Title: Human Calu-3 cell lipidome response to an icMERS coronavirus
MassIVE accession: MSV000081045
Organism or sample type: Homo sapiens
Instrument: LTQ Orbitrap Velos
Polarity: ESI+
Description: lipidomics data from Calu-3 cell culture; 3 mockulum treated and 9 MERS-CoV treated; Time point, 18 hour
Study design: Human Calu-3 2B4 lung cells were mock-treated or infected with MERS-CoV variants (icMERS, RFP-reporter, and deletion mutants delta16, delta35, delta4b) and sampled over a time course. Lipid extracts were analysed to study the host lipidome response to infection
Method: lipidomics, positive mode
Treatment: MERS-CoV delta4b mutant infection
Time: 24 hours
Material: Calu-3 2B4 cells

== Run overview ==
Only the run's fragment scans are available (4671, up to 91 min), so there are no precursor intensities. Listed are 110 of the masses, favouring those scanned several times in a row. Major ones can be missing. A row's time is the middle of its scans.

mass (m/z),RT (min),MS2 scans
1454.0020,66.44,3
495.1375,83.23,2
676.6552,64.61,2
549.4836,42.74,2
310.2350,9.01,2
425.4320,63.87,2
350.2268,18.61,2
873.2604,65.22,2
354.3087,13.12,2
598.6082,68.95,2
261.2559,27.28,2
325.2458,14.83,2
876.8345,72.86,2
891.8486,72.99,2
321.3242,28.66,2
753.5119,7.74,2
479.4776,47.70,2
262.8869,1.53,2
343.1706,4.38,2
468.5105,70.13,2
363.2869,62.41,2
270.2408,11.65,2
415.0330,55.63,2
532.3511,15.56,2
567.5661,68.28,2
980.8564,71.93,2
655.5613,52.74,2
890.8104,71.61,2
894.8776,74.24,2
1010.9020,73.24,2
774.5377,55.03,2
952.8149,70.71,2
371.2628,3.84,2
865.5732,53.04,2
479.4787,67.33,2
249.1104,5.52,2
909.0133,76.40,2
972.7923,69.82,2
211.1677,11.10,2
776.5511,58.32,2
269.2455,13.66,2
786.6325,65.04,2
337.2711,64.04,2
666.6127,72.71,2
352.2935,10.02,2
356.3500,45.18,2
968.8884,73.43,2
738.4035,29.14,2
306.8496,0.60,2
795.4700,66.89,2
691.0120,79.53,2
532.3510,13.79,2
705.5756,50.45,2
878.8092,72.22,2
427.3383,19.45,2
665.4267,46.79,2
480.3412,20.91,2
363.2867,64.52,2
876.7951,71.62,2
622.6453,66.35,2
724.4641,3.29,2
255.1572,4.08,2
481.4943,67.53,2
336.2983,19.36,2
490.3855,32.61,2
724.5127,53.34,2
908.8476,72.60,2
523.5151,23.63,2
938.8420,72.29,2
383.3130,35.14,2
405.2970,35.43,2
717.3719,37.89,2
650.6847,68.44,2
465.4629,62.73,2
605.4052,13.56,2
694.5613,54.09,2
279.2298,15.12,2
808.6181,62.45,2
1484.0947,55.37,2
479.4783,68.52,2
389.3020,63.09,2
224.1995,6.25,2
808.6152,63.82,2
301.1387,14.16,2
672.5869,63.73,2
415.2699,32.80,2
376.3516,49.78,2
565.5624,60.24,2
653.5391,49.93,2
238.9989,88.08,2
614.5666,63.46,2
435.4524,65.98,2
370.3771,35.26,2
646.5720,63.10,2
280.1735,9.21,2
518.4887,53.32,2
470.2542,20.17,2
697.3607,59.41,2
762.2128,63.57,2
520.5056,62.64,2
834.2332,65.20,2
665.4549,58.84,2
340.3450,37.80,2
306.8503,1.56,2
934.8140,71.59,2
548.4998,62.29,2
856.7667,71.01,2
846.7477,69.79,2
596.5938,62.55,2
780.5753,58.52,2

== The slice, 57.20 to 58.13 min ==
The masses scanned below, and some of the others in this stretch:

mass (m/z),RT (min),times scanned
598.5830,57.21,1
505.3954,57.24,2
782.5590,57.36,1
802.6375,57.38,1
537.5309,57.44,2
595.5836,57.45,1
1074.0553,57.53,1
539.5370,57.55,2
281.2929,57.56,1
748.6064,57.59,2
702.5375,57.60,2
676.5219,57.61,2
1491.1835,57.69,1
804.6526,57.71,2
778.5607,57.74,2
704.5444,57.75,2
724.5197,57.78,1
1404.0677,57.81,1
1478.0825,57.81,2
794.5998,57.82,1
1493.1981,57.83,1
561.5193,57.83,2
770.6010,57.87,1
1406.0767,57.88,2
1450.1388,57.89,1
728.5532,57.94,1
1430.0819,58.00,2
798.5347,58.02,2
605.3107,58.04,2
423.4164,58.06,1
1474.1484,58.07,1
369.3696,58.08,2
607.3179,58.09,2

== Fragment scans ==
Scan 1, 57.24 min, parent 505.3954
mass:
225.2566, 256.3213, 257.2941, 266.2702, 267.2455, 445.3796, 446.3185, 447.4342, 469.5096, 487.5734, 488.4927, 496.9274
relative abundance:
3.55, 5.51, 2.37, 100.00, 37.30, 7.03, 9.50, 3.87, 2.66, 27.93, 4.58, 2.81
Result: Ion formula probably C30H53N2O4+. A better scan would help confirm this. (p = 0.66)

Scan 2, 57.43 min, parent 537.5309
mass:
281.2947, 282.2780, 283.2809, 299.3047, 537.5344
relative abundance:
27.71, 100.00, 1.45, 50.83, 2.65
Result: [M+H]+ of C34H68N2O2; probably N-[2-(hexadecanoylamino)ethyl]hexadecanamide, CCCCCCCCCCCCCCCC(=O)NCCNC(=O)CCCCCCCCCCCCCCC or a near isomer. (p = 0.73). Likely class: Fatty Acyls.
Assigned peaks: 537.5344: C34H69N2O2+ precursor; 299.3047: C18H39N2O+; 282.2780: C18H36NO+; 281.2947: C18H37N2+

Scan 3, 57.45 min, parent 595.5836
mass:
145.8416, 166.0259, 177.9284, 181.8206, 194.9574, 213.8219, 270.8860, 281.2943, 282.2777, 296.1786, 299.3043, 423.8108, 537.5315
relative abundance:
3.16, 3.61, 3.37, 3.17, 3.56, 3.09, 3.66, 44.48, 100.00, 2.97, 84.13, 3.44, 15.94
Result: Formula candidates: C36H75N4O2+, score 0.33.

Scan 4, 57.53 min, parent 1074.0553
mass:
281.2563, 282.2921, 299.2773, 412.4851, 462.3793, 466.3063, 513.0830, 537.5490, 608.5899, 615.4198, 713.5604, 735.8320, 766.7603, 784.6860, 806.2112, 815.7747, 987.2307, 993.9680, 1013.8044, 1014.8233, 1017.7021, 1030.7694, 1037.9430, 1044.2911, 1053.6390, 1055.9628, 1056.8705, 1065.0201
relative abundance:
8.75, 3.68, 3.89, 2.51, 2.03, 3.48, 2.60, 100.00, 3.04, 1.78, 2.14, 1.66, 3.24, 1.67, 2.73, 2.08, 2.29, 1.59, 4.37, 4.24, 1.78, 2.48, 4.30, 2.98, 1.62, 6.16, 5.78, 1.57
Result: Ion formula probably C68H137N4O4+. Another ion of the same compound would help confirm this. Some main peaks are unassigned, so the spectrum may be mixed.

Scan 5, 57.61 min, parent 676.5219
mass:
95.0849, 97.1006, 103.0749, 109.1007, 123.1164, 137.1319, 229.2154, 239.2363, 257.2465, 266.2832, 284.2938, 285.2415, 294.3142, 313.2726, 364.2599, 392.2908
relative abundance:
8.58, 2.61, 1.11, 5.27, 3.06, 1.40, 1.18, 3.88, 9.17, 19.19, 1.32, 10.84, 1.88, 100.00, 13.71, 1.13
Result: Likely formula C37H74NO7P ([M+H]+, ion C37H75NO7P+). (p = 0.99).
Assigned peaks: 364.2599: C18H39NO4P+; 313.2726: C19H37O3+; 285.2415: C17H33O3+; 266.2832: C18H36N+; 257.2465: C16H33O2+; 109.1007: C8H13+; 95.0849: C7H11+

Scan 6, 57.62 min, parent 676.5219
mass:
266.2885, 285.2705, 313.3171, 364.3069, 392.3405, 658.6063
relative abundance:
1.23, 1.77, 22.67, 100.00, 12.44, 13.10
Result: Composition C37H75NO7P+; not identified further. A better scan would help confirm this.

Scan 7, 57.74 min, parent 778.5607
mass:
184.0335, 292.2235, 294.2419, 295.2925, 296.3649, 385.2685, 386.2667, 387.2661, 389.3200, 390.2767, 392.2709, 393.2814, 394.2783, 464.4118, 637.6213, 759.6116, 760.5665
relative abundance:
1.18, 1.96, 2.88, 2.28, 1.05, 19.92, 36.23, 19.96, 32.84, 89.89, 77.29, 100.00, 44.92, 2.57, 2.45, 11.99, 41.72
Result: Ion formula probably C45H79NO7P+. What was isolated is the M+2 isotope of that ion. (p = 0.53)

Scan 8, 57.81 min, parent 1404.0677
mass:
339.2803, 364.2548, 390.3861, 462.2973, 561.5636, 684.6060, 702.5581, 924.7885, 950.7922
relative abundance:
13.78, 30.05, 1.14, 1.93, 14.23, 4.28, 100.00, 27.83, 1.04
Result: Ion formula probably C78H153N2O14P2+. Another ion of the same compound would help confirm this. Some main peaks are unassigned, so the spectrum may be mixed.

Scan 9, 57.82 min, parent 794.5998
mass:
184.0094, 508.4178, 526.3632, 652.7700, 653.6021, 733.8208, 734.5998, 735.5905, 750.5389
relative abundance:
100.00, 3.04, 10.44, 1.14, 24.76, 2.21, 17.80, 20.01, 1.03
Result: Ion formula probably C46H85NO7P+. A better scan would help confirm this. Some main peaks are unassigned, so the spectrum may be mixed.

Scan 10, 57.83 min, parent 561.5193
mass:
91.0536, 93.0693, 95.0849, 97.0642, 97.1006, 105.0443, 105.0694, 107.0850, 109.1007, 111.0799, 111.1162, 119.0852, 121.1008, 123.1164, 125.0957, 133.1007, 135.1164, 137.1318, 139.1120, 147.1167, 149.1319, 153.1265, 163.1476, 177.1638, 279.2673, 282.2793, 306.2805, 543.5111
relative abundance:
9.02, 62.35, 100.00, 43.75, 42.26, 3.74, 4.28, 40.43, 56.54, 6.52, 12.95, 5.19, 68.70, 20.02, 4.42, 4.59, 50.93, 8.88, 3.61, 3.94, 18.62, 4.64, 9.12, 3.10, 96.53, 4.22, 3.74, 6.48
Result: Ion formula probably C37H69O3+. (p = 0.87).
Assigned peaks: 543.5111: C37H67O2+ (loss of H2O); 279.2673: C19H35O+; 163.1476: C12H19+; 153.1265: C10H17O+; 149.1319: C11H17+; 137.1318: C10H17+; 135.1164: C10H15+; 133.1007: C10H13+; 125.0957: C8H13O+; 123.1164: C9H15+; 121.1008: C9H13+; 119.0852: C9H11+; 111.1162: C8H15+; 111.0799: C7H11O+; 109.1007: C8H13+; 107.0850: C8H11+; 105.0694: C8H9+; 97.1006: C7H13+; 97.0642: C6H9O+; 95.0849: C7H11+; 93.0693: C7H9+; 91.0536: C7H7+

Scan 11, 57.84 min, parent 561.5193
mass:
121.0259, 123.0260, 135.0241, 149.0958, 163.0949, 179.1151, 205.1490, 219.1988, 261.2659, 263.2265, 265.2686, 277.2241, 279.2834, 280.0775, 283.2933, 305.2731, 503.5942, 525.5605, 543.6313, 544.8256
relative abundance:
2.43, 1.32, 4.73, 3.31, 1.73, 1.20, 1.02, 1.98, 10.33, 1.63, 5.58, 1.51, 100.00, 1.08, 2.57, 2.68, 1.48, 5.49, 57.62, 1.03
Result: Ion formula probably C37H69O3+. A better scan would help confirm this. Some main peaks are unassigned, so the spectrum may be mixed.

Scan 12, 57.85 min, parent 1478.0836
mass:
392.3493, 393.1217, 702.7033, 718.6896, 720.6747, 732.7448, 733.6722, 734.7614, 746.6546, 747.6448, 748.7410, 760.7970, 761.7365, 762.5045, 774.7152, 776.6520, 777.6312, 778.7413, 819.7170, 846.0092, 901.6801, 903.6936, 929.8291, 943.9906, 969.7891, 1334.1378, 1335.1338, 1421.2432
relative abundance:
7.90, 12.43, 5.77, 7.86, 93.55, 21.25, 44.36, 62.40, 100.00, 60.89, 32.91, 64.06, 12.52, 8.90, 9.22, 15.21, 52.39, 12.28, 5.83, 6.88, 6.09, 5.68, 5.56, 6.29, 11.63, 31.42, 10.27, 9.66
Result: Ion formula probably C82H156N2NaO14P2+. Another ion of the same compound would help confirm this. Some main peaks are unassigned, so the spectrum may be mixed.

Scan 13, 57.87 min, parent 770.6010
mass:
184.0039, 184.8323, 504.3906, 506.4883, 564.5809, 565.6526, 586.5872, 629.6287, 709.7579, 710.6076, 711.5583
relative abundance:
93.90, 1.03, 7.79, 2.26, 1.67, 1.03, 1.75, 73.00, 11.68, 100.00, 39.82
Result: Ion formula probably C44H85NO7P+. A better scan would help confirm this.

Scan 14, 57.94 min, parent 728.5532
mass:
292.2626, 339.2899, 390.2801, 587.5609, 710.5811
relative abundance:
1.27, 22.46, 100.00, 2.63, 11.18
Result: Composition C41H79NO7P+; not identified further. A better scan would help confirm this.

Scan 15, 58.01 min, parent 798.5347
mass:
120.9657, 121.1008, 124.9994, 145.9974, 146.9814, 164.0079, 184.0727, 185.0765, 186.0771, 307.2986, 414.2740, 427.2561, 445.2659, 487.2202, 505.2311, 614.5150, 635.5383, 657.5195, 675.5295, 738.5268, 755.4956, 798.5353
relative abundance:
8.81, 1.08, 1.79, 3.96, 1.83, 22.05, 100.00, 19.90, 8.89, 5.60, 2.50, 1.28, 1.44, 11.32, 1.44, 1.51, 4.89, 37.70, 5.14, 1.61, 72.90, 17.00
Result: Composition C45H78NNaO7P+; not identified further. (p = 0.92). Likely class: Glycerophospholipids.
Assigned peaks: 798.5353: C45H78NNaO7P+ precursor; 755.4956: C43H73NaO7P+ (loss of C2H5N); 635.5383: C43H71O3+ (loss of C2H7NNaO4P); 487.2202: C25H37NaO6P+; 307.2986: C21H39O+; 164.0079: C2H8NNaO4P+

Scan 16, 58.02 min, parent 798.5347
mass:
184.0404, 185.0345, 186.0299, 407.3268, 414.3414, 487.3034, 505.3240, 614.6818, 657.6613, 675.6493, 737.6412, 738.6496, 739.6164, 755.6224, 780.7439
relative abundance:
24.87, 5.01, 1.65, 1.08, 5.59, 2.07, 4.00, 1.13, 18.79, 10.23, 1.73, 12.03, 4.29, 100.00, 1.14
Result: Composition C45H78NNaO7P+; not identified further. A better scan would help confirm this. Some main peaks are unassigned, so the spectrum may be mixed.

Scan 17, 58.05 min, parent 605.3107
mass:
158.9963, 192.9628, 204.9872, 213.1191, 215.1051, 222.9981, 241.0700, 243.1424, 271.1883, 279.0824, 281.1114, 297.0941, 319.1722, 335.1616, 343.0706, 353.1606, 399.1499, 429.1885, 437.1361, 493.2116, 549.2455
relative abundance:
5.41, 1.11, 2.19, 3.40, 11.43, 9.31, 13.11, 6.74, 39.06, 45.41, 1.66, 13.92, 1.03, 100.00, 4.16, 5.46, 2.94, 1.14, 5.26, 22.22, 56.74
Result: Composition C33H51O6P2+; not identified further. A better scan would help confirm this.

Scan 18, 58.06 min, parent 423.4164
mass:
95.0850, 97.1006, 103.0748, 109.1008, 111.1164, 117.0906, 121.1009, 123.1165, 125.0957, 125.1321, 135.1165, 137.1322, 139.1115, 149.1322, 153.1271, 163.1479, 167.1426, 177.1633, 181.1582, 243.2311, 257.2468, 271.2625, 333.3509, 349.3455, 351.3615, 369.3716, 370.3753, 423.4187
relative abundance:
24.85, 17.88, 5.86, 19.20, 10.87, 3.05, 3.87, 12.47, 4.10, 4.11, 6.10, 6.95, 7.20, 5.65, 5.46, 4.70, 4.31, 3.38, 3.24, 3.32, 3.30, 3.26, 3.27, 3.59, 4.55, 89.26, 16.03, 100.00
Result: Formula candidates: C28H55O2+, score 0.89. The first would be C28H54O2 as [M+H]+. Assuming C28H55O2+: assigned product ions: 369.3716 C24H49O2+, 351.3615 C24H47O+, 349.3455 C24H45O+, 167.1426 C11H19O+, 163.1479 C12H19+, 153.1271 C10H17O+, 149.1322 C11H17+, 139.1115 C9H15O+, 137.1322 C10H17+, 135.1165 C10H15+, 125.1321 C9H17+, 125.0957 C8H13O+, 123.1165 C9H15+, 121.1009 C9H13+, 111.1164 C8H15+, 109.1008 C8H13+, 103.0748 C5H11O2+, 97.1006 C7H13+, 95.0850 C7H11+.

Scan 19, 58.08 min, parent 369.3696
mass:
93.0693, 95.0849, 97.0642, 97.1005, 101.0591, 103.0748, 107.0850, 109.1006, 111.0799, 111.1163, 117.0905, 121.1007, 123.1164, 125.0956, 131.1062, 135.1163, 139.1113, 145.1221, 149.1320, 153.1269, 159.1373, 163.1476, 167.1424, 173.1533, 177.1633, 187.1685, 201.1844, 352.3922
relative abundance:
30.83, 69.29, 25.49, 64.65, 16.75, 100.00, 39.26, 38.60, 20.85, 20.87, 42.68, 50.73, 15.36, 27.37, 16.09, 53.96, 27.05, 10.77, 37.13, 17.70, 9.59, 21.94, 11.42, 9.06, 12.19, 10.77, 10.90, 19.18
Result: Ion formula probably C24H49O2+. (p = 0.89). Likely class: Fatty Acyls.
Assigned peaks: 201.1844: C12H25O2+ (loss of C12H24); 187.1685: C11H23O2+ (loss of C13H26); 177.1633: C13H21+; 173.1533: C10H21O2+ (loss of C14H28); 167.1424: C11H19O+; 163.1476: C12H19+; 159.1373: C9H19O2+; 153.1269: C10H17O+; 149.1320: C11H17+; 145.1221: C8H17O2+; 139.1113: C9H15O+; 135.1163: C10H15+; 131.1062: C7H15O2+; 125.0956: C8H13O+; 123.1164: C9H15+; 121.1007: C9H13+; 117.0905: C6H13O2+; 111.1163: C8H15+; 111.0799: C7H11O+; 109.1006: C8H13+; 107.0850: C8H11+; 103.0748: C5H11O2+; 101.0591: C5H9O2+; 97.1005: C7H13+; 97.0642: C6H9O+; 95.0849: C7H11+; 93.0693: C7H9+

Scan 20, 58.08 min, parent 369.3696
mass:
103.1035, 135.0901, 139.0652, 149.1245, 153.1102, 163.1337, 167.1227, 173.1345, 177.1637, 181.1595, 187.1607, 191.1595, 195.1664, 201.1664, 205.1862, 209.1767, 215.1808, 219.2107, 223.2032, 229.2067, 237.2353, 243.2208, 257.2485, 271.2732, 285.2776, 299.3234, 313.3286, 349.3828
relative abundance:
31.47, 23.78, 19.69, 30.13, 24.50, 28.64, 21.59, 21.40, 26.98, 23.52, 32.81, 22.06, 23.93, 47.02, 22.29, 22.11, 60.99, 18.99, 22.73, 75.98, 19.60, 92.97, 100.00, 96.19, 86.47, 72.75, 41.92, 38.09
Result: Ion formula probably C24H49O2+. A better scan would help confirm this. Some main peaks are unassigned, so the spectrum may be mixed.

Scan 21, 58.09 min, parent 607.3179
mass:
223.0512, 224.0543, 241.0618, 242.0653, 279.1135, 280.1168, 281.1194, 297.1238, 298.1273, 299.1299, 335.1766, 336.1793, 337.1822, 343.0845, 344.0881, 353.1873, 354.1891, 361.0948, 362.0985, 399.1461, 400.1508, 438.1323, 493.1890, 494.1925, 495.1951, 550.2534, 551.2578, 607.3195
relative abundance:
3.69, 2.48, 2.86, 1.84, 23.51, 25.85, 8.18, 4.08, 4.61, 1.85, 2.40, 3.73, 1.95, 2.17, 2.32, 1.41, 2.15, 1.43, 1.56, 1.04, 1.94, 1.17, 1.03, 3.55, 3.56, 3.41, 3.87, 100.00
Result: Ion formula probably C33H51O6P2+. What was isolated is the M+2 isotope of that ion.

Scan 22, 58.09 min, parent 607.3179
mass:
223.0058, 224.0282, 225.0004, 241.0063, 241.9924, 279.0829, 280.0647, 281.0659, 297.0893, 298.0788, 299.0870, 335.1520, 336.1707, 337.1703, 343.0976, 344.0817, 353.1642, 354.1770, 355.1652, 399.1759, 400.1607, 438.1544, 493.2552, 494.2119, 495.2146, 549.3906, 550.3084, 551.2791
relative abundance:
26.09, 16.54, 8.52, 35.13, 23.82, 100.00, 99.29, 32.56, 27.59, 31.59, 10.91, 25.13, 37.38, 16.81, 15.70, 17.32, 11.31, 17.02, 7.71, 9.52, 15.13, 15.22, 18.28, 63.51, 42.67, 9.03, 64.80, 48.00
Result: Ion formula probably C33H51O6P2+. What was isolated is the M+2 isotope of that ion.

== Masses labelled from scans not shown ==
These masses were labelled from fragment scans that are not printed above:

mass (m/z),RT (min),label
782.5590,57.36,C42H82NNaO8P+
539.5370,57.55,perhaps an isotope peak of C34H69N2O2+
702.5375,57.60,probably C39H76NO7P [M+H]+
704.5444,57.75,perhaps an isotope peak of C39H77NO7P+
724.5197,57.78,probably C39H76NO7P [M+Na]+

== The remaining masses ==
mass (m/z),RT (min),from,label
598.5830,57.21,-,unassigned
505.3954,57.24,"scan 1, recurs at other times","tentatively C30H53N2O4+ (perhaps background, or a peak's tail)"
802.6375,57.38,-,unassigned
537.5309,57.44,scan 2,"likely N-[2-(hexadecanoylamino)ethyl]hexadecanamide or an isomer, C34H68N2O2 [M+H]+, usually a lab contaminant"
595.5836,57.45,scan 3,unassigned
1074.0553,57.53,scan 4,tentatively C68H137N4O4+ (the spectrum may be mixed)
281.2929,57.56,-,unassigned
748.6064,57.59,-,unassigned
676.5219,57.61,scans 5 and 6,probably C37H74NO7P [M+H]+
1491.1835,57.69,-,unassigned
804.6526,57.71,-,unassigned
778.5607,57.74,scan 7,perhaps an isotope peak of C45H79NO7P+
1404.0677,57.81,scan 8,tentatively C78H153N2O14P2+ (the spectrum may be mixed)
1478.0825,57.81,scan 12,tentatively C82H156N2NaO14P2+ (the spectrum may be mixed)
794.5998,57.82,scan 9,tentatively C46H85NO7P+ (the spectrum may be mixed)
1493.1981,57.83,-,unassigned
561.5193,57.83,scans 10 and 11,tentatively C37H69O3+
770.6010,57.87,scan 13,tentatively C44H85NO7P+
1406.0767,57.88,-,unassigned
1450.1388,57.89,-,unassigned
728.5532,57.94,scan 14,probably C41H79NO7P+
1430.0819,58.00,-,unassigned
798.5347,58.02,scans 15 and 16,C45H78NNaO7P+
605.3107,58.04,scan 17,probably C33H51O6P2+
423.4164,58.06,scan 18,unassigned
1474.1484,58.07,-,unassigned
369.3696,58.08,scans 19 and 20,tentatively C24H49O2+
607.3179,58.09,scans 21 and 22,perhaps an isotope peak of C33H51O6P2+